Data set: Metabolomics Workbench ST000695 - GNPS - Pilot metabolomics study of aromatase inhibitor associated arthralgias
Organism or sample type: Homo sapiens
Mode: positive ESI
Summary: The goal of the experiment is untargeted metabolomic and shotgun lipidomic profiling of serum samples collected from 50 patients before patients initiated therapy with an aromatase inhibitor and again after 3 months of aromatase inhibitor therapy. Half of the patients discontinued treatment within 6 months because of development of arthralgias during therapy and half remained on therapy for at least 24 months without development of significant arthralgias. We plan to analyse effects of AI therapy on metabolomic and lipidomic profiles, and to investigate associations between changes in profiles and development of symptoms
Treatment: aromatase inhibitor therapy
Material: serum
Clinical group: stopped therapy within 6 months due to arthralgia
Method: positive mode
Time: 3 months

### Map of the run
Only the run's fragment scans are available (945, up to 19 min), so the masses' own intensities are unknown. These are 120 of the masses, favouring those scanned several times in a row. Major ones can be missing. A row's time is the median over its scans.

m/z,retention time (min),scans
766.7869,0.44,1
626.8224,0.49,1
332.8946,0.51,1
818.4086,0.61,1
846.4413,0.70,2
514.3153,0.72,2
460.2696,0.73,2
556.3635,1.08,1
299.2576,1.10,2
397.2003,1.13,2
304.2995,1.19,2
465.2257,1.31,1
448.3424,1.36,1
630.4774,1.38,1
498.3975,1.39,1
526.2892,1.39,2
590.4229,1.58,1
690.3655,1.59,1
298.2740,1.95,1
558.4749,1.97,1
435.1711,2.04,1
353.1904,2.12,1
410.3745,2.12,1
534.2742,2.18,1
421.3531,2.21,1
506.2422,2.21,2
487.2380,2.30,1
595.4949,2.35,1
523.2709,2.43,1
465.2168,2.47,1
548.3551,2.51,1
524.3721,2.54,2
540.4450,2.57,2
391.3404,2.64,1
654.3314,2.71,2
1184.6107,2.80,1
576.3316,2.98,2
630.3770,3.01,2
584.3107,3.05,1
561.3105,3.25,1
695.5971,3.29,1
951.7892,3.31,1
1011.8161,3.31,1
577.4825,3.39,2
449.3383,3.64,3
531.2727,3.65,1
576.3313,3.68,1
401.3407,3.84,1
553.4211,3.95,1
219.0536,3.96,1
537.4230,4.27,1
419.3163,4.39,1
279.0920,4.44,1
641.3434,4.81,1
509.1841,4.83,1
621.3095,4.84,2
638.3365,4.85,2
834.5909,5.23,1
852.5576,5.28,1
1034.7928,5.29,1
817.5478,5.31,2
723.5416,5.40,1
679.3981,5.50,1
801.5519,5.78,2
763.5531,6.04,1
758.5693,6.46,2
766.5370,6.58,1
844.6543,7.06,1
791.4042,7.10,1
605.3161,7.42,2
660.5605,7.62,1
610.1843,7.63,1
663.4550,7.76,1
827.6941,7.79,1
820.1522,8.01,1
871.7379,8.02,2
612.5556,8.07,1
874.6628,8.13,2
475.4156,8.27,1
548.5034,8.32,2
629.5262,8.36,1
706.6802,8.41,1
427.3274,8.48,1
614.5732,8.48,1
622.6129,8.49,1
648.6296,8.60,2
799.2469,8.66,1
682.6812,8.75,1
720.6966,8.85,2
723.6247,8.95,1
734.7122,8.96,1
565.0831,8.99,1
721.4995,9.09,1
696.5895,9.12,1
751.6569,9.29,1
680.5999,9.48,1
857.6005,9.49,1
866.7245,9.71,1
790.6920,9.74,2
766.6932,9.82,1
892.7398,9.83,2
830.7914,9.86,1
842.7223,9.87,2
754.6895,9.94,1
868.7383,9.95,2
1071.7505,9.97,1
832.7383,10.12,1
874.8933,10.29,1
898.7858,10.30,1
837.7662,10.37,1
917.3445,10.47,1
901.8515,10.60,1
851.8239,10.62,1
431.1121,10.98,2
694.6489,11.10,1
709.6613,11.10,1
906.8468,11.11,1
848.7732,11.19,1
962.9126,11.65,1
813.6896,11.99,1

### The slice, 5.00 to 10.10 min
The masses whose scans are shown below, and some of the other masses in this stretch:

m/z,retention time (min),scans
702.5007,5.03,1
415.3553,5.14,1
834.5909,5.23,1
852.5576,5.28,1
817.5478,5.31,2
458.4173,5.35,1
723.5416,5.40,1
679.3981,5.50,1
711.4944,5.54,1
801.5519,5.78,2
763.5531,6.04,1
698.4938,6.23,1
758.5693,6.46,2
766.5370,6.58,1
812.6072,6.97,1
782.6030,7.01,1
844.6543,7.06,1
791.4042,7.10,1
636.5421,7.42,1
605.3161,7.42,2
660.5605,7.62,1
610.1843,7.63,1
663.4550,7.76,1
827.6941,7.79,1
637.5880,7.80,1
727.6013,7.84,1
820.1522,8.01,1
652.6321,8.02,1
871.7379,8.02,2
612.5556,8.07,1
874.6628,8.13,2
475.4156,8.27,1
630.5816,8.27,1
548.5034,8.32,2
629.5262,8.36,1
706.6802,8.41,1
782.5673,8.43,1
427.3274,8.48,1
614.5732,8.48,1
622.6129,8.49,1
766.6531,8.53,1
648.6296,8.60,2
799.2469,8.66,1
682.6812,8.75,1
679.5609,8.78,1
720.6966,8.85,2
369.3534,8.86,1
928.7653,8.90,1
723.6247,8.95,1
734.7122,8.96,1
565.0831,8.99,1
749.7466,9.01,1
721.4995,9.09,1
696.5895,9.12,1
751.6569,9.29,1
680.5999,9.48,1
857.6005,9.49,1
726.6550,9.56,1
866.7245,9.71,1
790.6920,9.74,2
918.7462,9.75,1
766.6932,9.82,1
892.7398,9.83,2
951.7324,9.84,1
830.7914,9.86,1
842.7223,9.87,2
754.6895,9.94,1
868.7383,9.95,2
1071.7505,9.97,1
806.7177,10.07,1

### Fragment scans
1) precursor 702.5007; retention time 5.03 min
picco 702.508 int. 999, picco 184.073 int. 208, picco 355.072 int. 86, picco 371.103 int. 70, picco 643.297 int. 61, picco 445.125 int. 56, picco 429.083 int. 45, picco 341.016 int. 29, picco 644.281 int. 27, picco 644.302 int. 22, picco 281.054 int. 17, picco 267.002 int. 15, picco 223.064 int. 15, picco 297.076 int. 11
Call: Likely formula C38H72NO8P ([M+H]+, ion C38H73NO8P+).

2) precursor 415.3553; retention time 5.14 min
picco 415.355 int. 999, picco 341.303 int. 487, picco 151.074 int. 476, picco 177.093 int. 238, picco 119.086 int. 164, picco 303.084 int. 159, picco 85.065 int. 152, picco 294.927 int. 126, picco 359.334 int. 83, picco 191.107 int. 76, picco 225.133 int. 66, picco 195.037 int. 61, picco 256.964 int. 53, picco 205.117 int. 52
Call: Best ion formula, uncertain: C28H47O2+. A better scan would help confirm this.

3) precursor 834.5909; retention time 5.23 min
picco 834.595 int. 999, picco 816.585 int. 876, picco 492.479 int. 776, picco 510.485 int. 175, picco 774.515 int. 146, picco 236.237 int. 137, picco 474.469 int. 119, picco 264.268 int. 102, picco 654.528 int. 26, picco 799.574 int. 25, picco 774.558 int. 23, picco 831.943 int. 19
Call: Tentatively the lipid Hex2Cer 32:1;O2 (C44H83NO13, [M+H]+).
Peak assignments:
  236.237: C16H30N+
  264.268: C18H34N+
  474.469: C32H60NO+
  492.479: C32H62NO2+
  774.515: C41H74O13+•
  816.585: C44H82NO12+
  834.595: C44H84NO13+ precursor

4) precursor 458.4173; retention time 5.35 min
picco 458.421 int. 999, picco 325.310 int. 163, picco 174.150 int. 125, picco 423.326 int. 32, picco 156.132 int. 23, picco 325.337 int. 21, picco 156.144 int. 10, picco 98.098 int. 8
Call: Likely formula C27H55NO4 ([M+H]+, ion C27H56NO4+). A better scan would help confirm this.
Peak assignments:
  174.150: C9H20NO2+
  325.310: C21H41O2+
  458.421: C27H56NO4+ precursor

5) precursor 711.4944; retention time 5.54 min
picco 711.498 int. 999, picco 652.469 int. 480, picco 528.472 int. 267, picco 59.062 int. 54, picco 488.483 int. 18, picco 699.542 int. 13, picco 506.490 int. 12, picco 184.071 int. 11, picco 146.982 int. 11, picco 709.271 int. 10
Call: Best ion formula, uncertain: C42H67N2O7+. Another ion of the same compound would help confirm this.
Peak assignments:
  652.469: C41H64O6+•
  711.498: C42H67N2O7+ precursor

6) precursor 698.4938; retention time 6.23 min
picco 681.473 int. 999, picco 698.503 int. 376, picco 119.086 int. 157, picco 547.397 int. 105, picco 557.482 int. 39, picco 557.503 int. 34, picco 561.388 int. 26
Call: Best ion formula, uncertain: C42H68NO7+.
Peak assignments:
  119.086: C9H11+
  547.397: C33H55O6+
  681.473: C42H65O7+
  698.503: C42H68NO7+ precursor
Possible structures for C42H64O7 [M+NH4]+ (probability):
  CCCCCCCCCCCCCCCCCC(=O)OCC(O)C1OC(c2ccc(C)c(C)c2)OC2COC(c3ccc(C)c(C)c3)OC21 14%
  something else 86%

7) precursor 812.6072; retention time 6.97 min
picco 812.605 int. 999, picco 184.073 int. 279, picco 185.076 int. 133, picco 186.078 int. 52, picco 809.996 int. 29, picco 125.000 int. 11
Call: Likely the lipid PC 38:4 (C46H84NO8P, [M+H]+). The selected precursor is its M+2 isotope peak.

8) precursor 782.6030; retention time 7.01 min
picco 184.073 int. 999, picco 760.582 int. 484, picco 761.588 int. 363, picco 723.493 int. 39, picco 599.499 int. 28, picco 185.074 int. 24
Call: Best ion formula, uncertain: C45H85NO7P+.
Peak assignments:
  184.073: C5H15NO4P+

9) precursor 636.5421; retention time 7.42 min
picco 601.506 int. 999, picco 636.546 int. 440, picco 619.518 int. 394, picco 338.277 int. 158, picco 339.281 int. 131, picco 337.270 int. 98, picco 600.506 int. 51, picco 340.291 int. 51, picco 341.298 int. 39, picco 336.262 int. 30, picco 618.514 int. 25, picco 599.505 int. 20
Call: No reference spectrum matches. No confident formula. Precursor loses NH3 to 619.518, H2O + NH3 to 601.506.

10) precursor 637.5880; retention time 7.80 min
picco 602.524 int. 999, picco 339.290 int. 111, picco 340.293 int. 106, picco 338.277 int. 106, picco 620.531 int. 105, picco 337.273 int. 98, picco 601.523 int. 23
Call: Best ion formula, uncertain: C39H77N2O4+. Much of the strong signal is not assigned to this ion.

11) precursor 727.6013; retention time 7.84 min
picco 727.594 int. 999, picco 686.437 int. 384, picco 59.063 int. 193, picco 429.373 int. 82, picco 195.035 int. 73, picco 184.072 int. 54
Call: Best ion formula, uncertain: C45H79N2O5+. Another ion of the same compound would help confirm this.

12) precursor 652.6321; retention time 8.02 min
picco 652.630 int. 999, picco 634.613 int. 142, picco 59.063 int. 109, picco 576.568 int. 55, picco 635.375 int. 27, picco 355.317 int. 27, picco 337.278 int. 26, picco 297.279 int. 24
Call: Reads as inorganic or metal-containing ion.

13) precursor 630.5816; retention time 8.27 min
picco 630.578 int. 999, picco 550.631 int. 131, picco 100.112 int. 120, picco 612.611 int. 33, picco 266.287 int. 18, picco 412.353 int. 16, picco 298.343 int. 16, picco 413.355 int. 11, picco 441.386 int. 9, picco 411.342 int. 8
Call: Best ion formula, uncertain: C39H77NNaO3+. Another ion of the same compound would help confirm this.

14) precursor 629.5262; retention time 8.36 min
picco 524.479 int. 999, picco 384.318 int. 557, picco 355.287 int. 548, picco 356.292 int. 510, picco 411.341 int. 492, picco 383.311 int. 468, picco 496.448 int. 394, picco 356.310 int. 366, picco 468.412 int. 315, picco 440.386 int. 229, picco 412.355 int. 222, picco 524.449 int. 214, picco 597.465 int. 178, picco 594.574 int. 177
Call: Ion formula C39H74KO3+; adduct and structure open. Another ion of the same compound would help confirm this.

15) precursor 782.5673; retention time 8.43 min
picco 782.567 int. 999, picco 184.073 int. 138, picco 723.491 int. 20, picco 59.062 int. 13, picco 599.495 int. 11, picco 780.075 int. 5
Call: Likely formula C44H80NO8P ([M+H]+, ion C44H81NO8P+). Likely class: Glycerophospholipids.
Peak assignments:
  184.073: C5H15NO4P+
  782.567: C44H81NO8P+ precursor

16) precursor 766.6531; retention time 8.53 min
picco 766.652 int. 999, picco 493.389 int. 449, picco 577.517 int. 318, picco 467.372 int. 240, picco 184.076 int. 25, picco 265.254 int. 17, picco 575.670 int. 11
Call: Best ion formula, uncertain: C46H88NO7+.
Peak assignments:
  184.076: C12H10NO+
  467.372: C28H51O5+
  493.389: C30H53O5+
  577.517: C37H69O4+
  766.652: C46H88NO7+ precursor

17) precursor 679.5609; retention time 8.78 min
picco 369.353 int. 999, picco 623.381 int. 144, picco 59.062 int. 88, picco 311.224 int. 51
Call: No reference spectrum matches. Formula candidates: C38H80O7P+, score 0.16.

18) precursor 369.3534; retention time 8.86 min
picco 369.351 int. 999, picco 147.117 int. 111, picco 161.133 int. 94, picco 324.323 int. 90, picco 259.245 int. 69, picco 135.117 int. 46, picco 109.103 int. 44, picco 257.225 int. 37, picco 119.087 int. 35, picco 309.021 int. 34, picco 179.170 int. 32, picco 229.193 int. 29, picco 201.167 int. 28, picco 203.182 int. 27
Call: Best ion formula, uncertain: C27H45+.

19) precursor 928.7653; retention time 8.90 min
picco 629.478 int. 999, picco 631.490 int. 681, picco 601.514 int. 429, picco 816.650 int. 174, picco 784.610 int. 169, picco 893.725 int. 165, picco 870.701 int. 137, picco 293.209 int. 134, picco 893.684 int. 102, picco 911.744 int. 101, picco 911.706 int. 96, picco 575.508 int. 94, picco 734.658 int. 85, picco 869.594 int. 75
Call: Best ion formula, uncertain: C57H102NO8+. Likely class: Glycerolipids.
Peak assignments:
  629.478: C39H65O6+
  784.610: C48H82NO7+
  816.650: C50H88O8+•
  870.701: C54H94O8+•
  893.725: C57H97O7+

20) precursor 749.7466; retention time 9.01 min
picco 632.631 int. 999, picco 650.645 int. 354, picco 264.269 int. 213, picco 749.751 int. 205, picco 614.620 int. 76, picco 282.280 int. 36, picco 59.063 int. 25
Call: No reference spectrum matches. Formula candidates: C48H97N2O3+, score 0.09.

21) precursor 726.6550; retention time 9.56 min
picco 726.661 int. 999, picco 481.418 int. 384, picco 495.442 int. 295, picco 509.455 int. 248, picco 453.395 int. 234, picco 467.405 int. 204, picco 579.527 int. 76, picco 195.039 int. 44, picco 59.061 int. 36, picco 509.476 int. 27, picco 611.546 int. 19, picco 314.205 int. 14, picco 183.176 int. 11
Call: Best ion formula, uncertain: C44H88NO6+. A better scan would help confirm this.
Peak assignments:
  453.395: C28H53O4+
  495.442: C31H59O4+
  509.455: C32H61O4+
  726.661: C44H88NO6+ precursor

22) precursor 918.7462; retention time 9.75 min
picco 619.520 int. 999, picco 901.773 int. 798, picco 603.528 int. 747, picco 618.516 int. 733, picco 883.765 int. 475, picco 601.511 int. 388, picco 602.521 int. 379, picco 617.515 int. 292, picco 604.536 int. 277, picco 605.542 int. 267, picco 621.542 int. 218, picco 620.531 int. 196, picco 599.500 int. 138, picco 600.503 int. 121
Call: Ion formula C59H98NO6+; adduct and structure open. The selected precursor is its M+2 isotope peak.

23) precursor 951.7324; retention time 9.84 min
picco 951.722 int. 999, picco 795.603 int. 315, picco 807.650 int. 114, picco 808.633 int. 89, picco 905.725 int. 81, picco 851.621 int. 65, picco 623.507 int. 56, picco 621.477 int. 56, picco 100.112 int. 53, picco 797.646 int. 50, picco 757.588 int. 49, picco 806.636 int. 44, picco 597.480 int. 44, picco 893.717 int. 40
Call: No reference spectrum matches. No confident formula. Precursor loses CH2O2 to 905.725. Low-mass fragments fit 100.112 C6H14N+.

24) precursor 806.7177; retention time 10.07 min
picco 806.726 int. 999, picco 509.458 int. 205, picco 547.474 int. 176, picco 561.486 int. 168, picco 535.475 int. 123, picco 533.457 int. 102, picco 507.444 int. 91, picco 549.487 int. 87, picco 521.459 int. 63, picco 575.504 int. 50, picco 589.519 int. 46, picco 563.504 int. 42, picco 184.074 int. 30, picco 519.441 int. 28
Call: Likely formula C50H92O6 ([M+NH4]+, ion C50H96NO6+). Likely class: Glycerolipids.
Peak assignments:
  507.444: C32H59O4+
  509.458: C32H61O4+
  519.441: C33H59O4+
  521.459: C33H61O4+
  533.457: C34H61O4+
  535.475: C34H63O4+
  547.474: C35H63O4+
  549.487: C35H65O4+
  561.486: C36H65O4+
  563.504: C36H67O4+
  575.504: C37H67O4+
  589.519: C38H69O4+
  806.726: C50H96NO6+ precursor

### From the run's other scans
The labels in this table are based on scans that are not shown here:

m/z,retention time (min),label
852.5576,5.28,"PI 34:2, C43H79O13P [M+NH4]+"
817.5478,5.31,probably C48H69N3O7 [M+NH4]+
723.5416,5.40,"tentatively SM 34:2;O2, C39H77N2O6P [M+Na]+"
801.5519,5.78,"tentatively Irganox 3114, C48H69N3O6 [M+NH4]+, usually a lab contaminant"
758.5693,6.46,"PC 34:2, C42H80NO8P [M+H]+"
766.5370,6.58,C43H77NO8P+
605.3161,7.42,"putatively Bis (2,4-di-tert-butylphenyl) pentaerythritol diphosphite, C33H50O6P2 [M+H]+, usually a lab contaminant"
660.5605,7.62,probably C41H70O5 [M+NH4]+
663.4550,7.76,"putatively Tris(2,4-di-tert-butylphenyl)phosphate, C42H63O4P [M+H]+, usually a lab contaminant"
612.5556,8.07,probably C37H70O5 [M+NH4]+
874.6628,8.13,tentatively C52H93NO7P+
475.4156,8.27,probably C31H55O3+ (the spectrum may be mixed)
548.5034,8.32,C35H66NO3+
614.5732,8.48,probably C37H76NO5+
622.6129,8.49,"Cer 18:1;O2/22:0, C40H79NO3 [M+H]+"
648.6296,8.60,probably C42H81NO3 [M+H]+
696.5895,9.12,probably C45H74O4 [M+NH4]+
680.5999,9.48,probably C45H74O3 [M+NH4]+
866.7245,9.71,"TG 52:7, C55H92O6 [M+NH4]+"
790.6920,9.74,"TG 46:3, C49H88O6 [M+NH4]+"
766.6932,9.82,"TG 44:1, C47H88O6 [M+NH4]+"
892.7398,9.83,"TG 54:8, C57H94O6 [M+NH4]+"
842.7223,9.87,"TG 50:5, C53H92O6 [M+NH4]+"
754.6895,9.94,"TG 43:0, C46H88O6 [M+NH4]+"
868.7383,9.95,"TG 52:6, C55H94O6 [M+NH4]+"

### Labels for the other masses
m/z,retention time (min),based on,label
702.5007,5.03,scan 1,probably C38H72NO8P [M+H]+
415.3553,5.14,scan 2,tentatively C28H47O2+
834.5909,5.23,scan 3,"tentatively Hex2Cer 32:1;O2, C44H83NO13 [M+H]+"
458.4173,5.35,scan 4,probably C27H55NO4 [M+H]+
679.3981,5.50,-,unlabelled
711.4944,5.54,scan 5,tentatively C42H67N2O7+
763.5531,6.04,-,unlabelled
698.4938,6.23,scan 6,tentatively C42H68NO7+
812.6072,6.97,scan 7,perhaps an isotope peak of C46H85NO8P+
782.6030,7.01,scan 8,tentatively C45H85NO7P+
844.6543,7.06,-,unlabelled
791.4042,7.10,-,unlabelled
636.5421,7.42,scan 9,unlabelled
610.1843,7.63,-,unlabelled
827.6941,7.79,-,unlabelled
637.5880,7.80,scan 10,tentatively C39H77N2O4+ (the spectrum may be mixed)
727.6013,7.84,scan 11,tentatively C45H79N2O5+
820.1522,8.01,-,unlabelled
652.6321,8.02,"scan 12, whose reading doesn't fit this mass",unlabelled
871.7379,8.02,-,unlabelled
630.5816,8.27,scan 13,tentatively C39H77NNaO3+
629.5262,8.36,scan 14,probably C39H74KO3+
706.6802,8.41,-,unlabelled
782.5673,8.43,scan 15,probably C44H80NO8P [M+H]+
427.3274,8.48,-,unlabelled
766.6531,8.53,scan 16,tentatively C46H88NO7+
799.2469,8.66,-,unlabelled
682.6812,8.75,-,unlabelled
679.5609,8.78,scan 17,unlabelled
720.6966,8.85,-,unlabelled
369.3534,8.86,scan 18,tentatively C27H45+
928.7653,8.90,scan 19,tentatively C57H102NO8+
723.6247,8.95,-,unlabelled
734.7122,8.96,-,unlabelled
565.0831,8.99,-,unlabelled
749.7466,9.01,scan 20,unlabelled
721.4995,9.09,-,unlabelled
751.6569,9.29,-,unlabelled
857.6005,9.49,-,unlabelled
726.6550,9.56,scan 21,tentatively C44H88NO6+
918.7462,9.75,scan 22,perhaps an isotope peak of C59H98NO6+
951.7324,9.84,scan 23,unlabelled
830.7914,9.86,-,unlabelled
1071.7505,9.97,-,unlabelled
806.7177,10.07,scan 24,probably C50H92O6 [M+NH4]+